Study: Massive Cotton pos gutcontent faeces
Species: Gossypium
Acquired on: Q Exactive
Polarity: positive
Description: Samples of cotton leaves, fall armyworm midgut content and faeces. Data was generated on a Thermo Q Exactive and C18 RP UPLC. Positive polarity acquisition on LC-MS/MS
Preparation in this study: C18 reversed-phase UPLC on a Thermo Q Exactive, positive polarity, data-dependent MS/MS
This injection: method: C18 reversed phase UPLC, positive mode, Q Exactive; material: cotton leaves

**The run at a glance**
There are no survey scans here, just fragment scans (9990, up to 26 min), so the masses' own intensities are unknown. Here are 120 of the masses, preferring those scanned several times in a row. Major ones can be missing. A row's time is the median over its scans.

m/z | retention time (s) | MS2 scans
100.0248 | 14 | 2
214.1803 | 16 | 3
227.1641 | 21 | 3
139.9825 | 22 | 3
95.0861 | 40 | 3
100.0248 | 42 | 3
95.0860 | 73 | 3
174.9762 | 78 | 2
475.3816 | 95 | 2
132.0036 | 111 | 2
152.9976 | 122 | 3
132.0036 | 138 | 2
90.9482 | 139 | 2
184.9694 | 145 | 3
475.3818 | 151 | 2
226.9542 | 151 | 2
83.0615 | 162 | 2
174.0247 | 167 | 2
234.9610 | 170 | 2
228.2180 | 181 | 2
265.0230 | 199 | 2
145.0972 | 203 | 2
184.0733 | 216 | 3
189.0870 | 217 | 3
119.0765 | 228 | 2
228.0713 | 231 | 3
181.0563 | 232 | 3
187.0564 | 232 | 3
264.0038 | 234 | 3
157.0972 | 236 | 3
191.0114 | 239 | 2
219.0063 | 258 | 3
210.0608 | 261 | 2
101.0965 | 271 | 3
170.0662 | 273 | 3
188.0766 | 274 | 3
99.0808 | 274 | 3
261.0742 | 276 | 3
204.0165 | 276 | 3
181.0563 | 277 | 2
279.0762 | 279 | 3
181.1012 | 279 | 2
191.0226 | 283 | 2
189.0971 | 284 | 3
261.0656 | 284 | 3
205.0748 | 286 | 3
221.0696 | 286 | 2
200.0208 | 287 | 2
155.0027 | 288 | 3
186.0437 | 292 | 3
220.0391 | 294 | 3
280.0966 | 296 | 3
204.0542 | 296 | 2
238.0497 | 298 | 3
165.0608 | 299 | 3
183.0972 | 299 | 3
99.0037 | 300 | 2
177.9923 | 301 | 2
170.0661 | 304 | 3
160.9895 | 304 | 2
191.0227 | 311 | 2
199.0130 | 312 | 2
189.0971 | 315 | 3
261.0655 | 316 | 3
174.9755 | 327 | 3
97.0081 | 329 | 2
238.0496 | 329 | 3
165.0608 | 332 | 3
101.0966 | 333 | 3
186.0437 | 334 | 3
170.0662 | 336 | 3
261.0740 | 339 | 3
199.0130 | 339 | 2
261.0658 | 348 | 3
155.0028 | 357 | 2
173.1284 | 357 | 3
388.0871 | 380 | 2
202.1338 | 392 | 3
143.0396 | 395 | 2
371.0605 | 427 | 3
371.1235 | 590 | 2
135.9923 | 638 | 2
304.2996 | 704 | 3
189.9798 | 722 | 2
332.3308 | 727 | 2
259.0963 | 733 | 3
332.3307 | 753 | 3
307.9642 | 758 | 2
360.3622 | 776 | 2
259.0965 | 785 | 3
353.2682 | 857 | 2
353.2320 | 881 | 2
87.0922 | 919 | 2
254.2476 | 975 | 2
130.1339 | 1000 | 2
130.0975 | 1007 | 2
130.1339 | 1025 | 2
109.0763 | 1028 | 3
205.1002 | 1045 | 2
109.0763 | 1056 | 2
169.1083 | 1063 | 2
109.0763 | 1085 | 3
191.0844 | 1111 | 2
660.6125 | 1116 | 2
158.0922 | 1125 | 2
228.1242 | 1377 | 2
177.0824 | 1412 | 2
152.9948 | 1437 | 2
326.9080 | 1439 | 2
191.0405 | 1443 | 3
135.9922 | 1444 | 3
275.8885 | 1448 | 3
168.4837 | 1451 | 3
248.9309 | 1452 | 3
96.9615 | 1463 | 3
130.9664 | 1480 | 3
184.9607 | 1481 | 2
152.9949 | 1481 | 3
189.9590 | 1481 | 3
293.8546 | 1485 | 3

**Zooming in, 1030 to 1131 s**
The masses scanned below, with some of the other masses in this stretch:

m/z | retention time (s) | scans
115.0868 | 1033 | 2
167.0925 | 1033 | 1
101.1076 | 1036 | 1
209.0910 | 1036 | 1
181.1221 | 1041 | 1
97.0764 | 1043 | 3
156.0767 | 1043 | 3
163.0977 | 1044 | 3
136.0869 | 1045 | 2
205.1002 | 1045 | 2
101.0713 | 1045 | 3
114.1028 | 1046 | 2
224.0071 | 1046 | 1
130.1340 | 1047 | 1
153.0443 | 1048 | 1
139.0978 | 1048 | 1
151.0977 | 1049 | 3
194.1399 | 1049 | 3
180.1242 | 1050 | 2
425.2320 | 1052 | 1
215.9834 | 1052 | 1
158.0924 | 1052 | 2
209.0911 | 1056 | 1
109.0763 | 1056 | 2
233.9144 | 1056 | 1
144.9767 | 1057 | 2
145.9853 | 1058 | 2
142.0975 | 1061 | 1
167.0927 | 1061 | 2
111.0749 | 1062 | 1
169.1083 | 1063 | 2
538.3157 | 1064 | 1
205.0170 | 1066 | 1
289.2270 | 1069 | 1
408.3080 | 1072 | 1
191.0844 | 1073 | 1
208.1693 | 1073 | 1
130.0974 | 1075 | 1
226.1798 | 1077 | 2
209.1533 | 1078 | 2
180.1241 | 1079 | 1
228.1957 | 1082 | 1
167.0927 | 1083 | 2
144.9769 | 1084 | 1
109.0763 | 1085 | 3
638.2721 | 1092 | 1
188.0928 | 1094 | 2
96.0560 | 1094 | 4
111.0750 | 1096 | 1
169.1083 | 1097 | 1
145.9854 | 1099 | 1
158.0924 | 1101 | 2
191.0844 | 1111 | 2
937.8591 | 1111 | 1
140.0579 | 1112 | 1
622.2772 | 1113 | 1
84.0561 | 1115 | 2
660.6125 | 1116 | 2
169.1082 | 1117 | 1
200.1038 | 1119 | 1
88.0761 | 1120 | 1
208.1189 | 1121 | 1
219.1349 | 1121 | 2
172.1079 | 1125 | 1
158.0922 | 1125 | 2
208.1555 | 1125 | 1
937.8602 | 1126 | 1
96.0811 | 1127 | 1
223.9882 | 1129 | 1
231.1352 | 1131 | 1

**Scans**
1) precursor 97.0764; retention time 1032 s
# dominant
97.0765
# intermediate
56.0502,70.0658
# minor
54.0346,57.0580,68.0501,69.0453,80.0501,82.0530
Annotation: Fragments: 80.0501 C5H6N+, 70.0658 C4H8N+, 68.0501 C4H6N+, 56.0502 C3H6N+. Ion formula C5H9N2+; adduct and structure open. Confidence 1.00.

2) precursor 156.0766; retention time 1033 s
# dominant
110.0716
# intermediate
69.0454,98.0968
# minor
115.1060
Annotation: Fragment formulas: 110.0716 C5H8N3+, 69.0454 C3H5N2+. Ion C6H10N3O2+, likely [M+H]+ of C6H9N3O2; structure open. Confidence 0.98.
Structure candidates for C6H9N3O2 [M+H]+, most likely first:
- histidine, NC(Cc1c[nH]cn1)C(=O)O, p=0.29
- 2-(1H-imidazol-5-ylamino)propanoic acid, CC(Nc1cnc[nH]1)C(=O)O, p=0.08
- something else, p=0.63

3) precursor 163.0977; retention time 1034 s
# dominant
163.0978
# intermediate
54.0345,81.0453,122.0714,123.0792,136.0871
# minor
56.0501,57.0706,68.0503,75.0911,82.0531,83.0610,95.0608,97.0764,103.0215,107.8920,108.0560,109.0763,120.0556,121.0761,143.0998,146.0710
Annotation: Assigned product ions: 136.0871 C7H10N3+, 122.0714 C6H8N3+, 81.0453 C4H5N2+. Ion formula C8H11N4+; adduct and structure open. Confidence 1.00.

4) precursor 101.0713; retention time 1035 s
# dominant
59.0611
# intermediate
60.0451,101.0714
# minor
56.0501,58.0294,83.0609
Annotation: Assigned ions: 60.0451 C2H6NO+, 59.0611 C2H7N2+, 56.0501 C3H6N+. Ion formula C4H9N2O+; adduct and structure open. Confidence 1.00. Likely class: Carboxylic acids and derivatives.

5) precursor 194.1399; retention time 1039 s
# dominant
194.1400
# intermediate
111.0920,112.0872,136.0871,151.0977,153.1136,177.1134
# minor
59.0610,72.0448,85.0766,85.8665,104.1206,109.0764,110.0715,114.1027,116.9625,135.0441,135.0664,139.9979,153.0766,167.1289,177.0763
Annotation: Peaks explained: 153.1136 C7H13N4+, 151.0977 C7H11N4+, 136.0871 C7H10N3+. Ion formula C9H16N5+; adduct and structure open. Confidence 1.00.

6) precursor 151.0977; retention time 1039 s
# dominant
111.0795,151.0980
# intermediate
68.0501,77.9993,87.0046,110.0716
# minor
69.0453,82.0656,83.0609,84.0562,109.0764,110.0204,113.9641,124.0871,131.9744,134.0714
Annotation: Assigned product ions: 110.0716 C5H8N3+, 68.0501 C4H6N+. Ion formula C7H11N4+; adduct and structure open. Confidence 0.94.

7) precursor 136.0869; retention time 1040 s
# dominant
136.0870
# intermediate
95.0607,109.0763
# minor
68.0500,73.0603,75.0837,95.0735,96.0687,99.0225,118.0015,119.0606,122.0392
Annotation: Assigned ions: 109.0763 C6H9N2+, 95.0607 C5H7N2+. Ion formula C7H10N3+; adduct and structure open. Confidence 1.00.

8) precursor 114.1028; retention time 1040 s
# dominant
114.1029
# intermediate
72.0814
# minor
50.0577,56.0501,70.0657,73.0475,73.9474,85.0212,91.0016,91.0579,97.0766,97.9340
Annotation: Assigned product ions: 97.0766 C5H9N2+, 72.0814 C4H10N+, 70.0657 C4H8N+, 56.0501 C3H6N+. Ion formula C5H12N3+; adduct and structure open. Confidence 1.00.
Structure candidates for C5H11N3 [M+H]+, most likely first:
- pyrrolidine-1-carboximidamide, N=C(N)N1CCCC1, p=0.08
- 4,5-dimethyl-4,5-dihydro-1H-imidazol-2-amine, CC1N=C(N)NC1C, p=0.03
- 4,5,6,7-tetrahydro-1H-1,3-diazepin-2-amine, NC1=NCCCCN1, p=0.03
- something else, p=0.86

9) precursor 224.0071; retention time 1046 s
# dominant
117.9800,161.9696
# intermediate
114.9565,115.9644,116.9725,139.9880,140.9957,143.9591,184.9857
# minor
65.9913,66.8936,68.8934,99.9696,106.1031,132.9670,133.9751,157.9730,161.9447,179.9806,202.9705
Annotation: Likely inorganic or metal-containing ion. Confidence 0.80.

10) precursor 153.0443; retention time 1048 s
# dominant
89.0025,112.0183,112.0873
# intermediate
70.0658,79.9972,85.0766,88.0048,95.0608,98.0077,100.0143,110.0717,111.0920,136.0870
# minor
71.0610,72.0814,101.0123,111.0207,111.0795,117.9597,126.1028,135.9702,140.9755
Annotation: Low-mass fragments fit 85.0766 C4H9N2+, 72.0814 C4H10N+, 71.0610 C3H7N2+, 70.0658 C4H8N+. Formula: undetermined. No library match.

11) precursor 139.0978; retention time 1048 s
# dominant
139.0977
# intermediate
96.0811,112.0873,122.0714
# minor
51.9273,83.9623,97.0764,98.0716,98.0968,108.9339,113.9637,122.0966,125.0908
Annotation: Neutral losses: NH3 to 122.0714, HCN to 112.0873. Fragment formulas: 122.0714 C6H8N3+, 112.0873 C5H10N3+. Ion formula C6H11N4+; adduct and structure open.

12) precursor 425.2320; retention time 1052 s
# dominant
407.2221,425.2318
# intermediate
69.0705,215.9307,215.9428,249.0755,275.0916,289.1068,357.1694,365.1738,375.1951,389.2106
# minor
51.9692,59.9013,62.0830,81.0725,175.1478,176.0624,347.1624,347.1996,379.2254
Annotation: Neutral losses: H2O to 407.2221. Fragment formulas: 407.2221 C26H31O4+, 357.1694 C21H25O5+, 275.0916 C15H15O5+, 175.1478 C13H19+, 69.0705 C5H9+. Ion formula C26H33O5+; adduct and structure open.

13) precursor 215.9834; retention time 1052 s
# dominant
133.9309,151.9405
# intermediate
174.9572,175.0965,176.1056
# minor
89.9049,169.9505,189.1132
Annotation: Likely inorganic or metal-containing ion. Confidence 0.80.

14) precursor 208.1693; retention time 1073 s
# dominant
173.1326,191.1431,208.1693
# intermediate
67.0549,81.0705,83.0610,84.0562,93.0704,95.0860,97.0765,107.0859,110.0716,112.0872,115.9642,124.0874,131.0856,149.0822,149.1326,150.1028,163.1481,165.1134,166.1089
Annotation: Neutral losses: NH3 to 191.1431, H2O + NH3 to 173.1326, CH3NO to 163.1481. Best ion formula, uncertain: C13H22NO+. This ion alone may not settle the call. Confidence 0.85.

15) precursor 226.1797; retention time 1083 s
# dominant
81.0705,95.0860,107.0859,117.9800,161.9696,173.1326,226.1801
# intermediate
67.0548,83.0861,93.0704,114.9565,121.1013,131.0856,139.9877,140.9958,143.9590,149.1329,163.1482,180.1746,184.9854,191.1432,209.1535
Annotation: Neutral losses: NH3 to 209.1535, H2O + NH3 to 191.1432, CH2O2 to 180.1746. Fragment formulas: 173.1326 C13H17+, 107.0859 C8H11+, 95.0860 C7H11+, 81.0705 C6H9+. Ion C13H24NO2+, likely [M+H]+ of C13H23NO2; structure open. Confidence 0.74.

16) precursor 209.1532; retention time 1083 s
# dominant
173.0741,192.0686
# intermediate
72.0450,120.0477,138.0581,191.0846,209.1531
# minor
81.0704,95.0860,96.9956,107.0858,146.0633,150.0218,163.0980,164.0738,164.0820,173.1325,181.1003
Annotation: Comes out with scan 15, and together they fit one molecule, C13H23NO2, as [M+H]+ there and [M+H-NH3]+ here. That would make the ion C13H21O2+.

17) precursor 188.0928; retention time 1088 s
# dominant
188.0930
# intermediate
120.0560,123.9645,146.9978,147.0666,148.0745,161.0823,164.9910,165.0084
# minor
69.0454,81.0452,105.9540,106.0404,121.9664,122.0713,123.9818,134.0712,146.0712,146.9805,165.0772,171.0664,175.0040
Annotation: Neutral losses: NH3 to 171.0664, HCN to 161.0823. Ion formula C9H10N5+; adduct and structure open.

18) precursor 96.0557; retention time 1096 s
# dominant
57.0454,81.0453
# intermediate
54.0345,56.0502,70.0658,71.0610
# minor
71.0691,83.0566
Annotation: Fragment formulas: 57.0454 C2H5N2+, 56.0502 C3H6N+. Best ion formula, uncertain: C4H6N3+. Confidence 0.80.

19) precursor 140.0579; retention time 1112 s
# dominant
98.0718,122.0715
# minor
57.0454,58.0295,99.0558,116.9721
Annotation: Low-mass fragments fit 99.0558 C4H7N2O+. Formula: undetermined. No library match.

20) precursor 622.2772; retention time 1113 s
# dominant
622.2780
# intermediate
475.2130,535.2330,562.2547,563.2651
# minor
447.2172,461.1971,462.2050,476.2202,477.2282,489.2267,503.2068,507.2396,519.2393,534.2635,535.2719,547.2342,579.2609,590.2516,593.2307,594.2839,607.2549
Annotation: Neutral losses: CO to 594.2839, CH4O to 590.2516, C6H10O4 to 476.2202. Formula: undetermined. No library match.

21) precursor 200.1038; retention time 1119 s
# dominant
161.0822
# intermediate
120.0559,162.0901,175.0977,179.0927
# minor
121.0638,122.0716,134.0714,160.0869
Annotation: Best ion formula, uncertain: C8H14N3O3+. This ion alone may not settle the call. Some main peaks are unassigned, so the spectrum may be mixed.

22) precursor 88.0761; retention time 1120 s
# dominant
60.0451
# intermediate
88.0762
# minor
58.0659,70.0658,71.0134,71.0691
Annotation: Neutral losses: C2H4 to 60.0451. Fragments: 70.0658 C4H8N+, 60.0451 C2H6NO+. Ion C4H10NO+, likely [M+H]+ of C4H9NO; structure open. Confidence 0.77.
Structure candidates for C4H9NO [M+H]+, most likely first:
- N-ethylacetamide, CCNC(C)=O, p=0.27
- Butyramide, CCCC(N)=O, p=0.08
- something else, p=0.65

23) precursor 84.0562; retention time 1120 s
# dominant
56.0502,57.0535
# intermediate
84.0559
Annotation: Ion C3H6N3+, likely [M+H]+ of C3H5N3; structure open.

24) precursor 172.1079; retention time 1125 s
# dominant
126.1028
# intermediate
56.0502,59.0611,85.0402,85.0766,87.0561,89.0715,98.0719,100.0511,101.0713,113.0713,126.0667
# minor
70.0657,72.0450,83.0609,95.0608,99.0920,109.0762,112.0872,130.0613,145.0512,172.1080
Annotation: Assigned ions: 126.1028 C6H12N3+, 101.0713 C4H9N2O+. Ion formula C7H14N3O2+; adduct and structure open. Confidence 0.95.

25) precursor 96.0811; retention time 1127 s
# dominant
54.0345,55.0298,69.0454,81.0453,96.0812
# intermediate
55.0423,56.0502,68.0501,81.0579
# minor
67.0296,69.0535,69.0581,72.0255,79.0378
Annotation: Neutral losses: C2H4 to 68.0501, C3H6 to 54.0345. Best ion formula, uncertain: C6H10N+. Possibly formed in the source.

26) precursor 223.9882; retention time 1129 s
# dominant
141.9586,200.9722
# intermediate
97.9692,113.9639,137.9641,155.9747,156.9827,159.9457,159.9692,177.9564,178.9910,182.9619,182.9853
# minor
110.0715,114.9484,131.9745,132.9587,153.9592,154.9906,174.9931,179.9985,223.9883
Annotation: Likely inorganic or metal-containing ion. Confidence 0.80.

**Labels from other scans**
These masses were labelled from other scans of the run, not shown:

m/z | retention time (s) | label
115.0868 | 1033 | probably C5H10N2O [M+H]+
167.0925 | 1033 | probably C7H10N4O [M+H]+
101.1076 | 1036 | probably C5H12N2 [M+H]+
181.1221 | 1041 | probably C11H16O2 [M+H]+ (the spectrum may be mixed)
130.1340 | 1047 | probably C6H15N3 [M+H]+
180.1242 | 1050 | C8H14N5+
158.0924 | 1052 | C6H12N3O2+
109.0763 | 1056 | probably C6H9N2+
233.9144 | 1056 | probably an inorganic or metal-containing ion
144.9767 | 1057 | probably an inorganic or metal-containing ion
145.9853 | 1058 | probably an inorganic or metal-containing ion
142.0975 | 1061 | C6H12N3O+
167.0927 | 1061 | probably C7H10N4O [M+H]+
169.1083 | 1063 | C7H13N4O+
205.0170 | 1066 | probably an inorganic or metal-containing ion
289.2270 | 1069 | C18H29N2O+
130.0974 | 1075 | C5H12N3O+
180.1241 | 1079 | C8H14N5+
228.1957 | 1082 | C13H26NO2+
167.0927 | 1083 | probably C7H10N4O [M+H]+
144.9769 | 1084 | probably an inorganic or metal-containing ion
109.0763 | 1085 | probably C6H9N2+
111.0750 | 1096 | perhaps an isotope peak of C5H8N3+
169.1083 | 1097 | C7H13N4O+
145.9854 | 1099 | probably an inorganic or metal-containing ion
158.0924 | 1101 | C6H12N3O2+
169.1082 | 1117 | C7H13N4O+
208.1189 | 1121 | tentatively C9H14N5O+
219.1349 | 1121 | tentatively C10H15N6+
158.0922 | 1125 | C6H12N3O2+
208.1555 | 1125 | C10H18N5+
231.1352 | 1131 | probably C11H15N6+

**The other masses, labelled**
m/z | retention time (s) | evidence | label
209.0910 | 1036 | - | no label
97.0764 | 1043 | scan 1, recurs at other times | C5H9N2+ (perhaps background, or a peak's tail)
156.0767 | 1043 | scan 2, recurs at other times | probably C6H9N3O2 [M+H]+ (perhaps background, or a peak's tail)
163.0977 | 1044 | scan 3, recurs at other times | C8H11N4+ (perhaps background, or a peak's tail)
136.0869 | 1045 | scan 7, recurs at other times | C7H10N3+ (perhaps background, or a peak's tail)
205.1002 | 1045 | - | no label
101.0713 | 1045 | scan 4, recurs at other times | C4H9N2O+ (perhaps background, or a peak's tail)
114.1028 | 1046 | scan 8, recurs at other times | C5H12N3+ (perhaps background, or a peak's tail)
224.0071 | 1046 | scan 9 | probably an inorganic or metal-containing ion
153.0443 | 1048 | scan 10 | no label
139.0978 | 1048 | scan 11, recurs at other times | probably C6H11N4+ (perhaps background, or a peak's tail)
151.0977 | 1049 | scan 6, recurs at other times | C7H11N4+ (perhaps background, or a peak's tail)
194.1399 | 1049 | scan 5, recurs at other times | C9H16N5+ (perhaps background, or a peak's tail)
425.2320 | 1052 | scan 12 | probably C26H33O5+
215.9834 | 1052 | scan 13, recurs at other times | probably an inorganic or metal-containing ion (perhaps background, or a peak's tail)
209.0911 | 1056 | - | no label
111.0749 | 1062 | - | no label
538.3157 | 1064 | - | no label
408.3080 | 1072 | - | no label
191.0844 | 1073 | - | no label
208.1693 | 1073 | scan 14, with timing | probably [M+H-H2O]+ of the molecule that gives 226.1798 (C13H23NO2)
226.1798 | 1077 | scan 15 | probably C13H23NO2 [M+H]+
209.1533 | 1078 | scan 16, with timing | probably [M+H-NH3]+ of the molecule that gives 226.1798 (C13H23NO2)
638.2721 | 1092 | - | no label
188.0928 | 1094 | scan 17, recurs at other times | probably C9H10N5+ (perhaps background, or a peak's tail)
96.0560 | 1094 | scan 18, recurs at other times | tentatively C4H6N3+ (perhaps background, or a peak's tail)
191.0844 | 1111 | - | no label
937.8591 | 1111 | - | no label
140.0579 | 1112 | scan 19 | no label
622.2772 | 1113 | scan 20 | no label
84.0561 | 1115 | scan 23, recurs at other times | probably C3H5N3 [M+H]+ (perhaps background, or a peak's tail)
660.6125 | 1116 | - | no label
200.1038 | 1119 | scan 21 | tentatively C8H14N3O3+ (the spectrum may be mixed)
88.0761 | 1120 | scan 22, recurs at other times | probably C4H9NO [M+H]+ (perhaps background, or a peak's tail)
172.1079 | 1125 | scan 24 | C7H14N3O2+
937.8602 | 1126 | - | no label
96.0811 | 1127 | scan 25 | tentatively C6H10N+
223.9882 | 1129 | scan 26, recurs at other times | probably an inorganic or metal-containing ion (perhaps background, or a peak's tail)

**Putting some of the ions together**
- At 1077 s, 3 masses probably come from one molecule, C13H23NO2: 226.1798 [M+H]+, 208.1693 [M+H-H2O]+ and 209.1533 [M+H-NH3]+.